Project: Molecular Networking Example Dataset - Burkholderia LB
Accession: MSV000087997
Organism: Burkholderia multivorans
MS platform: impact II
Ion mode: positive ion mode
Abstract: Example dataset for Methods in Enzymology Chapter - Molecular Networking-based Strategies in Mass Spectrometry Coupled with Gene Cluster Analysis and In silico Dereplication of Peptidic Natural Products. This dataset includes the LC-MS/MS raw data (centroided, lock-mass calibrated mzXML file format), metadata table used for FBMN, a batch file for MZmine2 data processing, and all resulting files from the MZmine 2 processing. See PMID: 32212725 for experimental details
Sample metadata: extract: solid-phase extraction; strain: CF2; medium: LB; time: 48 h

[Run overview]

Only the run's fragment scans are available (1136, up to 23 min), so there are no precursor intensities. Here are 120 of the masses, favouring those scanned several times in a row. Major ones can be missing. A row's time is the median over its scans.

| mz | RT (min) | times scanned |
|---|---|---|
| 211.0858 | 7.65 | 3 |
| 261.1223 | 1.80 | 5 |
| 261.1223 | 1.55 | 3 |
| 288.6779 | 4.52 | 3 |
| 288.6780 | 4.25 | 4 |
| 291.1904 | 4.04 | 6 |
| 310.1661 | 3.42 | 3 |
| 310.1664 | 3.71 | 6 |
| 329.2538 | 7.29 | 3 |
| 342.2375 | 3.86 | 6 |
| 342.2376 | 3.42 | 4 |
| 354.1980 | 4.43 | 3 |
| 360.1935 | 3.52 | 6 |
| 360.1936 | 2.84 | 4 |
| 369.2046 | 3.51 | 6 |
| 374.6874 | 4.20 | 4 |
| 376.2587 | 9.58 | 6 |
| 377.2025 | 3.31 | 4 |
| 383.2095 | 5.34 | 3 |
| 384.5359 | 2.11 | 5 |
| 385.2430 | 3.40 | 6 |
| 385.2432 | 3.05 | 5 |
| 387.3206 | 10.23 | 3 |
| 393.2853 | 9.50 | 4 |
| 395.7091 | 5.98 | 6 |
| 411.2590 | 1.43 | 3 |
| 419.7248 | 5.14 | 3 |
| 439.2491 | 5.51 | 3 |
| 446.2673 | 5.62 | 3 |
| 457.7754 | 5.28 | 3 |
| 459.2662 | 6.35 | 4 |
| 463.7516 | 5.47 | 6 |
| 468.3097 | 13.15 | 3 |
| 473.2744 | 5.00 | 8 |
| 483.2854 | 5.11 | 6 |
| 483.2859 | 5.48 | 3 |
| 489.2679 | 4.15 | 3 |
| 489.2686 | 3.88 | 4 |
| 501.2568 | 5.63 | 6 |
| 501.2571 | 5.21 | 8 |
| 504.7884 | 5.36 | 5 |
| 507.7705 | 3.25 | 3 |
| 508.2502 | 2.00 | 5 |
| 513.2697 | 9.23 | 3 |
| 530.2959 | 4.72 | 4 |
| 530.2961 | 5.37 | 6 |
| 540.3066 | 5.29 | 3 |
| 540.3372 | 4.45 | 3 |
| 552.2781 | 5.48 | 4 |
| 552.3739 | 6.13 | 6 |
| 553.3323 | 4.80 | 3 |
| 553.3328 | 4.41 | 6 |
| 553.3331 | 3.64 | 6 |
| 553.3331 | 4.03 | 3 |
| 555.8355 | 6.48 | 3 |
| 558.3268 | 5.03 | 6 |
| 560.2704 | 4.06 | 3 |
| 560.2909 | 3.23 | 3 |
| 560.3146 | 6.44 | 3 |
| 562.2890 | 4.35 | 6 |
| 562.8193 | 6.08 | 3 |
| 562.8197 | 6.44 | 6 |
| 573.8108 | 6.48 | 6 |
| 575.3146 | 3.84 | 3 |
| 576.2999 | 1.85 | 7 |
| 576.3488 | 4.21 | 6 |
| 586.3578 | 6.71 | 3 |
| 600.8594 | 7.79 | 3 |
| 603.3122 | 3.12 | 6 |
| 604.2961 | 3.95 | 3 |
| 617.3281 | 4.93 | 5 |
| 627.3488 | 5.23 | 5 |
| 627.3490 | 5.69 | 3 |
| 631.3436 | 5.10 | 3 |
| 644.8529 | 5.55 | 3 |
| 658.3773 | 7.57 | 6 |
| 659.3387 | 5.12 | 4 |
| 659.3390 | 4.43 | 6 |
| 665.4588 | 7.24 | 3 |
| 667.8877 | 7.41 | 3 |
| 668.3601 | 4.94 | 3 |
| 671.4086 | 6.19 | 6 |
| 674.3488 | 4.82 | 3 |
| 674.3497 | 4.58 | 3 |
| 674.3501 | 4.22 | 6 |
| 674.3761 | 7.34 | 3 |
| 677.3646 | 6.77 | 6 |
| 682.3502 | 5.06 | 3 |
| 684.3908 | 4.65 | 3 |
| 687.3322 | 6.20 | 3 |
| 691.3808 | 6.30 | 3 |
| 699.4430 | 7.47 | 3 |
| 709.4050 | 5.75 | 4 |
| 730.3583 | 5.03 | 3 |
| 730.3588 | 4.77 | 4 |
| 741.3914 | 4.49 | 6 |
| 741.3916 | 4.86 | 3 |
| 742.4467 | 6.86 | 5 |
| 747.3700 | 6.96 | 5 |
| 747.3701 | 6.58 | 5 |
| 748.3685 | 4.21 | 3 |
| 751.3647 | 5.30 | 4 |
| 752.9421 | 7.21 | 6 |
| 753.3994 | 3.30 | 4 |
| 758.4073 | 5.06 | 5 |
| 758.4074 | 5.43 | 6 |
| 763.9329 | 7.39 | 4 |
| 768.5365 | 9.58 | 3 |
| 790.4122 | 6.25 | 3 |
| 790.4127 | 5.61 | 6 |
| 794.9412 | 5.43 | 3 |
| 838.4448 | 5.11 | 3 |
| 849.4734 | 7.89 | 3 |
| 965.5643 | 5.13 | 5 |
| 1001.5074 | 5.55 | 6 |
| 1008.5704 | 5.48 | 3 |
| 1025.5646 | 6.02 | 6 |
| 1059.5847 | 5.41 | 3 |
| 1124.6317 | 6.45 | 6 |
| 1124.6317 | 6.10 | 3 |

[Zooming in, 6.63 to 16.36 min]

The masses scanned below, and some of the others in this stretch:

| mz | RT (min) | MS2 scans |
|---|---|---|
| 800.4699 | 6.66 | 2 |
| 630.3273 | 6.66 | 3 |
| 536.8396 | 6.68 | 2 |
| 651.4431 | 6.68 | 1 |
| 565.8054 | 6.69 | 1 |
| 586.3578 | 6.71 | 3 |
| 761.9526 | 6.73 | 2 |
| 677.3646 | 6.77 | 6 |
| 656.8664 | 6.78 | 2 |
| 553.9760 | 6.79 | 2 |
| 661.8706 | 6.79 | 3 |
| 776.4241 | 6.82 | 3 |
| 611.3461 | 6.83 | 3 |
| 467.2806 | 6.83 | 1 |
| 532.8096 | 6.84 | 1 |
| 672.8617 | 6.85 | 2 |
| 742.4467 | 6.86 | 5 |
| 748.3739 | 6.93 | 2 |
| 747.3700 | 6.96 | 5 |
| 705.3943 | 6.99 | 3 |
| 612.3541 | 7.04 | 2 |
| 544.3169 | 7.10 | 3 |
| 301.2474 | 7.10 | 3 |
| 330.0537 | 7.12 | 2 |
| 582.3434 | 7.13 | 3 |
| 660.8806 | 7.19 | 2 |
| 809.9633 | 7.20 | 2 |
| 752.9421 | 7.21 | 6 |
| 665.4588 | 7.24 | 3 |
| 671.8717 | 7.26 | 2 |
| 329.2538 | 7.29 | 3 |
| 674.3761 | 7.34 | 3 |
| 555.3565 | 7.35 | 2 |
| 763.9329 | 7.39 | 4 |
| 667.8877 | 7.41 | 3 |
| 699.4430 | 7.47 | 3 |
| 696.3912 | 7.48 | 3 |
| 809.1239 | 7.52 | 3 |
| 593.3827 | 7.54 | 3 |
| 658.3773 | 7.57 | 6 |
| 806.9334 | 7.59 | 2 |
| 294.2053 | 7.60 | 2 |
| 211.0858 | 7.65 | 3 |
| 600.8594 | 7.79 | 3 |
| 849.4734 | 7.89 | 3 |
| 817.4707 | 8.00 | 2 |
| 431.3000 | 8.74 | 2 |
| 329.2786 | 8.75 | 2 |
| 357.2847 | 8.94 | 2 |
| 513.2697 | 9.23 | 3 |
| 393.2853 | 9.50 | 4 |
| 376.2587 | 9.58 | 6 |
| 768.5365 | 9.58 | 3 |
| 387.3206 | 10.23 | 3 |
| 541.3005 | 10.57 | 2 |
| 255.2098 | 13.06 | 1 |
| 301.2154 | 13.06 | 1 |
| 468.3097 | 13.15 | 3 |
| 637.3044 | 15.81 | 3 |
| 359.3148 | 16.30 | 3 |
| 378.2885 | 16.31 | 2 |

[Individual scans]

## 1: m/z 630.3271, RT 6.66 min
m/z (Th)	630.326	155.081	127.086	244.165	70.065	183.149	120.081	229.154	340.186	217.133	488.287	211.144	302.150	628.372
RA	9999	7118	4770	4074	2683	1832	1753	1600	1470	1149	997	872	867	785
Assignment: Small ions: 120.081 C8H10N+, 70.065 C4H8N+.

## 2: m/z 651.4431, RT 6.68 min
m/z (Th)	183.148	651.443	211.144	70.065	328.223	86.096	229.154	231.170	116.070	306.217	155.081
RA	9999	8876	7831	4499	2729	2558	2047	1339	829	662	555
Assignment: The ion is C33H59N6O7+.

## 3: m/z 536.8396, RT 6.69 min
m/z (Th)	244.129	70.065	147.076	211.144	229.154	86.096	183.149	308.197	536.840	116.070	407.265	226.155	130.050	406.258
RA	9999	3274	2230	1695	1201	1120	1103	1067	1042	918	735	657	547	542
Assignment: Small ions: 116.070 C5H10NO2+, 86.096 C5H12N+, 70.065 C4H8N+.

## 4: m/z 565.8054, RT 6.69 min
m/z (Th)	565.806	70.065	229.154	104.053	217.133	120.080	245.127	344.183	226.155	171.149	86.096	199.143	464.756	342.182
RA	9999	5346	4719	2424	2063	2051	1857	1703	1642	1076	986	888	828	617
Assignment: Small ions: 86.096 C5H12N+, 70.065 C4H8N+.

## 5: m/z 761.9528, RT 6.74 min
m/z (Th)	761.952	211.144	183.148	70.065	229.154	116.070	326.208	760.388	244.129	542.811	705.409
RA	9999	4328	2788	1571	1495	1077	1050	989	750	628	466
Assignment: Small ions: 116.070 C5H10NO2+, 70.065 C4H8N+.

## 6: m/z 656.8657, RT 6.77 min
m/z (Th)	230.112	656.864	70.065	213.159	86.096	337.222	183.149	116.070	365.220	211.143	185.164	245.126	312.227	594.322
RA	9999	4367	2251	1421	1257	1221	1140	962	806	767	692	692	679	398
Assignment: Small ions: 116.070 C5H10NO2+, 86.096 C5H12N+, 70.065 C4H8N+.

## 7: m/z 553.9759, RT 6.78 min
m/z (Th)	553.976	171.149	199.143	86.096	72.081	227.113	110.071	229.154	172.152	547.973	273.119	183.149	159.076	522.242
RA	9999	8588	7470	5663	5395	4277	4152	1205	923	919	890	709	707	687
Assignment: Small ions: 86.096 C5H12N+, 72.081 C4H10N+.

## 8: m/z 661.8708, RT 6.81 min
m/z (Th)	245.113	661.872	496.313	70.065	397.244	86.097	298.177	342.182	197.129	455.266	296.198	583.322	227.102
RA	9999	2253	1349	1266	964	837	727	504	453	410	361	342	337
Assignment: Small ions: 86.097 C5H12N+, 70.065 C4H8N+.

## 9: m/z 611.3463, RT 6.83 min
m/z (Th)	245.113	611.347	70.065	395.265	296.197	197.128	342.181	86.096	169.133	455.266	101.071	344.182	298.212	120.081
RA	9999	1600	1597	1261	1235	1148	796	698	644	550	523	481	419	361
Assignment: Small ions: 101.071 C4H9N2O+, 86.096 C5H12N+, 70.065 C4H8N+.

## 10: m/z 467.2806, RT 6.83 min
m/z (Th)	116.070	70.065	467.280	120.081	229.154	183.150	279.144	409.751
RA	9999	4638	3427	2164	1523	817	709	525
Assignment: Small ions: 120.081 C8H10N+, 116.070 C5H10NO2+, 70.065 C4H8N+.

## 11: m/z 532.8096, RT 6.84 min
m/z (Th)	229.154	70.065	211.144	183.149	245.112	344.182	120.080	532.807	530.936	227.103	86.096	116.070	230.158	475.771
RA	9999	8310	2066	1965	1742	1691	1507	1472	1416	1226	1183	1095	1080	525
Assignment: Small ions: 116.070 C5H10NO2+, 86.096 C5H12N+, 70.065 C4H8N+.

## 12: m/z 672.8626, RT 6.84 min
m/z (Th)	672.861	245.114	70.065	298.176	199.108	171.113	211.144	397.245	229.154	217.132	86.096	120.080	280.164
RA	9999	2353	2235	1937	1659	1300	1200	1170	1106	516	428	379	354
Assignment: Small ions: 86.096 C5H12N+, 70.065 C4H8N+.

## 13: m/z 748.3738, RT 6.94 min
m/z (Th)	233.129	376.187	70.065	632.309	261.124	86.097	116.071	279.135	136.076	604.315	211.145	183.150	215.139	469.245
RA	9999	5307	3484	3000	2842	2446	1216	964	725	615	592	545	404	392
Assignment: Likely formula C39H50N6O9 ([M+H]+, ion C39H51N6O9+). What was isolated is the M+1 isotope of that ion.

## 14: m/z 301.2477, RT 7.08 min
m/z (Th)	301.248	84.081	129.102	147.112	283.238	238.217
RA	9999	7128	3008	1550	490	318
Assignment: C16H32N2O3, [M+H]+: Lys-C10:0 or an isomer (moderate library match). CCCCCCCCCC(=O)NC(CCCCN)C(=O)O The spectrum does not separate it from C10:0 N-Acyl Lysine (CCCCCCCCCC(=O)NCCCCC(N)C(=O)O).

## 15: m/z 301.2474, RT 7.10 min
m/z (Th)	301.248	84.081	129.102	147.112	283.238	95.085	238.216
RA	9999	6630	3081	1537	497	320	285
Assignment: [M+H]+ of Lys-C10:0 (C16H32N2O3); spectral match. CCCCCCCCCC(=O)NC(CCCCN)C(=O)O The isomer C10:0 N-Acyl Lysine (CCCCCCCCCC(=O)NCCCCC(N)C(=O)O) fits about as well.

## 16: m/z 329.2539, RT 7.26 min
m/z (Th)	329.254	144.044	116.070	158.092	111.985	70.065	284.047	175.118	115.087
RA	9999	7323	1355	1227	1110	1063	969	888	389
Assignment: Likely formula C16H32N4O3 ([M+H]+, ion C16H33N4O3+). Class: Carboxylic acids and derivatives.
Chance of each structure for C16H32N4O3 [M+H]+:
- C10:0 N-Acyl Arginine, CCCCCCCCCC(=O)NC(CCCNC(=N)N)C(=O)O (in silico), p=0.13
- none of these, p=0.87

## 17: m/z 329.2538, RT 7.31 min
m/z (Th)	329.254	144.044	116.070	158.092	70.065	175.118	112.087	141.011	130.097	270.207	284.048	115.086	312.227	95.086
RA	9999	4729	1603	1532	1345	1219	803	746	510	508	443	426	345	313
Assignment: Likely formula C16H32N4O3 ([M+H]+, ion C16H33N4O3+). Class: Carboxylic acids and derivatives.
Chance of each structure for C16H32N4O3 [M+H]+:
- C10:0 N-Acyl Arginine, CCCCCCCCCC(=O)NC(CCCNC(=N)N)C(=O)O (in silico), p=0.13
- none of these, p=0.87

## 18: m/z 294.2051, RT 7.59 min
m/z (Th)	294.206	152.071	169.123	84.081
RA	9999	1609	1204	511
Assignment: The ion is C17H28NO3+.

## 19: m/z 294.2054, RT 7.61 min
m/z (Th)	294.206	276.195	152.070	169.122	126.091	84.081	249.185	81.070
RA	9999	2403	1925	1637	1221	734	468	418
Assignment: Likely formula C17H27NO3 ([M+H]+, ion C17H28NO3+).

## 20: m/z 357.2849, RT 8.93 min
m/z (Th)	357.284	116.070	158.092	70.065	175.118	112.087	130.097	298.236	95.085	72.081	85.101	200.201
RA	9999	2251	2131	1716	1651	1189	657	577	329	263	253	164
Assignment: Formula C18H36N4O3, ion [M+H]+. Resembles Arg-C12:0 (CCCCCCCCCCCC(=O)NC(CCCN=C(N)N)C(=O)O) but not peak for peak; possibly an isomer. Chain isomers are possible. Belongs to Organic acids and derivatives > Carboxylic acids and derivatives.

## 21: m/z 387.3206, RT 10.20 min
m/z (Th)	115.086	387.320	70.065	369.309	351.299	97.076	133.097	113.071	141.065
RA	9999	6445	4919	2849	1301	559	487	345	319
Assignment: C21H42N2O4, [M+H]+: 3-hydroxyhexadecanoyl ornithine or an isomer (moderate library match). CCCCCCCCCCCCCC(O)CC(=O)NC(CCCN)C(=O)O Alternative with the same formula: (3-hydroxypentadecanoyl)lysine.

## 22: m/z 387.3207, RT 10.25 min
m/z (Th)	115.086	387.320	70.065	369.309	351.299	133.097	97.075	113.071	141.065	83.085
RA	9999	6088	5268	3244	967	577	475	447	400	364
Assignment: [M+H]+ of C21H42N2O4. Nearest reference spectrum 3-hydroxyhexadecanoyl ornithine, CCCCCCCCCCCCCC(O)CC(=O)NC(CCCN)C(=O)O; the fit is partial, so an isomer is as likely. The spectrum does not place double bonds or branches.

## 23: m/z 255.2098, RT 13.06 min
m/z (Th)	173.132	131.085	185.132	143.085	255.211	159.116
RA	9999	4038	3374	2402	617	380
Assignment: The ion is C19H27+. May be an in-source fragment.

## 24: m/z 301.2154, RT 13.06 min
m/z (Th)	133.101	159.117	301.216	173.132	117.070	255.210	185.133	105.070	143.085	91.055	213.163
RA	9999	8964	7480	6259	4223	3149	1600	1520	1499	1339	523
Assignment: The ion is C20H29O2+. Class: Prenol lipids.

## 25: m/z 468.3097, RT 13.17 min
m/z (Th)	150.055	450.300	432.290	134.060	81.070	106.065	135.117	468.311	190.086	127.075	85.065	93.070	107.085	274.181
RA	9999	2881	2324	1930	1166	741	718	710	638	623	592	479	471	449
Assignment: Likely formula C29H41NO4 ([M+H]+, ion C29H42NO4+). Class: Prenol lipids.
Chance of each structure for C29H41NO4 [M+H]+:
- Xanthomonic acid, CC(=CCCC(C)=CCc1cc(C(=O)O)ccc1N)CCC=C(C)CCC=C(C)CCC(=O)O, p=0.48
- none of these, p=0.52

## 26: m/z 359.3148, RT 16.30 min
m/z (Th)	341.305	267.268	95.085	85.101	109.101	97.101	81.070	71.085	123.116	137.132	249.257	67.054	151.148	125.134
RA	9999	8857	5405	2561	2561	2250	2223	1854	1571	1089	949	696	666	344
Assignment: C21H42O4, [M+H]+: MG 18:0 or an isomer (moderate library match). The spectrum gives chain length, not branching or attachment site. Belongs to monoacylglycerol.

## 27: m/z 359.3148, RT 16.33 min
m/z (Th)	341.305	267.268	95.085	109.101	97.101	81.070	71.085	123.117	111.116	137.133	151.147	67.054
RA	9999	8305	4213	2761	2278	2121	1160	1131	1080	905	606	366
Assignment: [M+H]+ of C21H42O4. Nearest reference: MG 18:0; the fit is partial. (monoacylglycerol)

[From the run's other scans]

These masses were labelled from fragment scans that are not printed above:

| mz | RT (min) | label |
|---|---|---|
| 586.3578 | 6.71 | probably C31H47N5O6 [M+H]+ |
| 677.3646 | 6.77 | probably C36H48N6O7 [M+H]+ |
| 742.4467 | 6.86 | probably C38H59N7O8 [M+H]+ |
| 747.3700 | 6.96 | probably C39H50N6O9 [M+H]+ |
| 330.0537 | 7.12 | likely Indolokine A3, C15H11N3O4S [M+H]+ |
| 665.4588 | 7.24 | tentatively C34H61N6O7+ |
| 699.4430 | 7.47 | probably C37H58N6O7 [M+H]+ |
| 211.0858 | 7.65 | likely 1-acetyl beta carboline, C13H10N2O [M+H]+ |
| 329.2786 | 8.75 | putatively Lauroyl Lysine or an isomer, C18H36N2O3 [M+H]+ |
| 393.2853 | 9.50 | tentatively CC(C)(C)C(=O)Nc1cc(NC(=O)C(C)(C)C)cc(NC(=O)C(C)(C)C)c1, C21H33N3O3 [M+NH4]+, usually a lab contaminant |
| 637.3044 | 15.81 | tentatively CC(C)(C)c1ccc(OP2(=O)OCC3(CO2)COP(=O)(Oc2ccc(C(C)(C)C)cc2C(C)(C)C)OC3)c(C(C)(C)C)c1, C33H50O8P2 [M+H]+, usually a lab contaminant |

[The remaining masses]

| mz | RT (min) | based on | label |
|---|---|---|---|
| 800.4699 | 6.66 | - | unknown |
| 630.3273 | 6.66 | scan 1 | unknown |
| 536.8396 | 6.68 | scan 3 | unknown |
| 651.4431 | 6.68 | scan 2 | C33H59N6O7+ |
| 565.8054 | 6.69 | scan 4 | unknown |
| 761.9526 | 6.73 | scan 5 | unknown |
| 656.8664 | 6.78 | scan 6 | unknown |
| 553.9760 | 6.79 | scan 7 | unknown |
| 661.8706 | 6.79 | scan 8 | unknown |
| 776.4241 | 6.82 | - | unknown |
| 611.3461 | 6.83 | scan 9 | unknown |
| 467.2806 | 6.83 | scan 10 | unknown |
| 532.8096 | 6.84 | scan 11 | unknown |
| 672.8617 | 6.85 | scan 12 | unknown |
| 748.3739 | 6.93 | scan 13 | perhaps an isotope peak of C39H51N6O9+ |
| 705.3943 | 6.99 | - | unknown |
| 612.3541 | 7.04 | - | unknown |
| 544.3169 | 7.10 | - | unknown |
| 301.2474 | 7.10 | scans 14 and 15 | putatively Lys-C10:0 or an isomer, C16H32N2O3 [M+H]+ |
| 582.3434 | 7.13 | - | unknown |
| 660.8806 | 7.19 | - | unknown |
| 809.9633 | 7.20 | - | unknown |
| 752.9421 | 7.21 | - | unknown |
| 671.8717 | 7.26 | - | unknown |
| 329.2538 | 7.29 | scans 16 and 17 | probably C16H32N4O3 [M+H]+ |
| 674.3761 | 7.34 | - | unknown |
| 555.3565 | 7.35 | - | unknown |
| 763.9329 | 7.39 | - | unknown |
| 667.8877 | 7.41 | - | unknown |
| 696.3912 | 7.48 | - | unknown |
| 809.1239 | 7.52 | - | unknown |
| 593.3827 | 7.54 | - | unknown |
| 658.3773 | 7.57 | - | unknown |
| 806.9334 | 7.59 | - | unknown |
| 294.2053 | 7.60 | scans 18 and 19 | probably C17H27NO3 [M+H]+ |
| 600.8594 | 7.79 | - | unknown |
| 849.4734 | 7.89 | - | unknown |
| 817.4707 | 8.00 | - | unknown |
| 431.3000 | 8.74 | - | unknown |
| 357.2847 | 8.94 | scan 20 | tentatively Arg-C12:0 or an isomer, C18H36N4O3 [M+H]+ |
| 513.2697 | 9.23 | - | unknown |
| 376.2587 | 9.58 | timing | probably [M+H]+ of the molecule that gives 393.2853 (C21H33N3O3), usually a lab contaminant |
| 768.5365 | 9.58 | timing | probably [2M+NH4]+ of the molecule that gives 393.2853 (C21H33N3O3), usually a lab contaminant |
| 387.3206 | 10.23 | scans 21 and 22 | tentatively 3-hydroxyhexadecanoyl ornithine or an isomer, C21H42N2O4 [M+H]+ |
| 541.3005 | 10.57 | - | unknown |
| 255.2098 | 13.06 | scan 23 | C19H27+ |
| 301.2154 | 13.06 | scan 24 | C20H29O2+ |
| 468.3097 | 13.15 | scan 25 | probably C29H41NO4 [M+H]+ |
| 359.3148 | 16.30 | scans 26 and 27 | tentatively MG 18:0 or an isomer, C21H42O4 [M+H]+ |
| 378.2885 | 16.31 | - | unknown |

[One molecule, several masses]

- At 9.50 min, 3 masses probably come from one molecule, tentatively CC(C)(C)C(=O)Nc1cc(NC(=O)C(C)(C)C)cc(NC(=O)C(C)(C)C)c1 (C21H33N3O3), usually a lab contaminant: 393.2853 [M+NH4]+, 376.2587 [M+H]+ and 768.5365 [2M+NH4]+.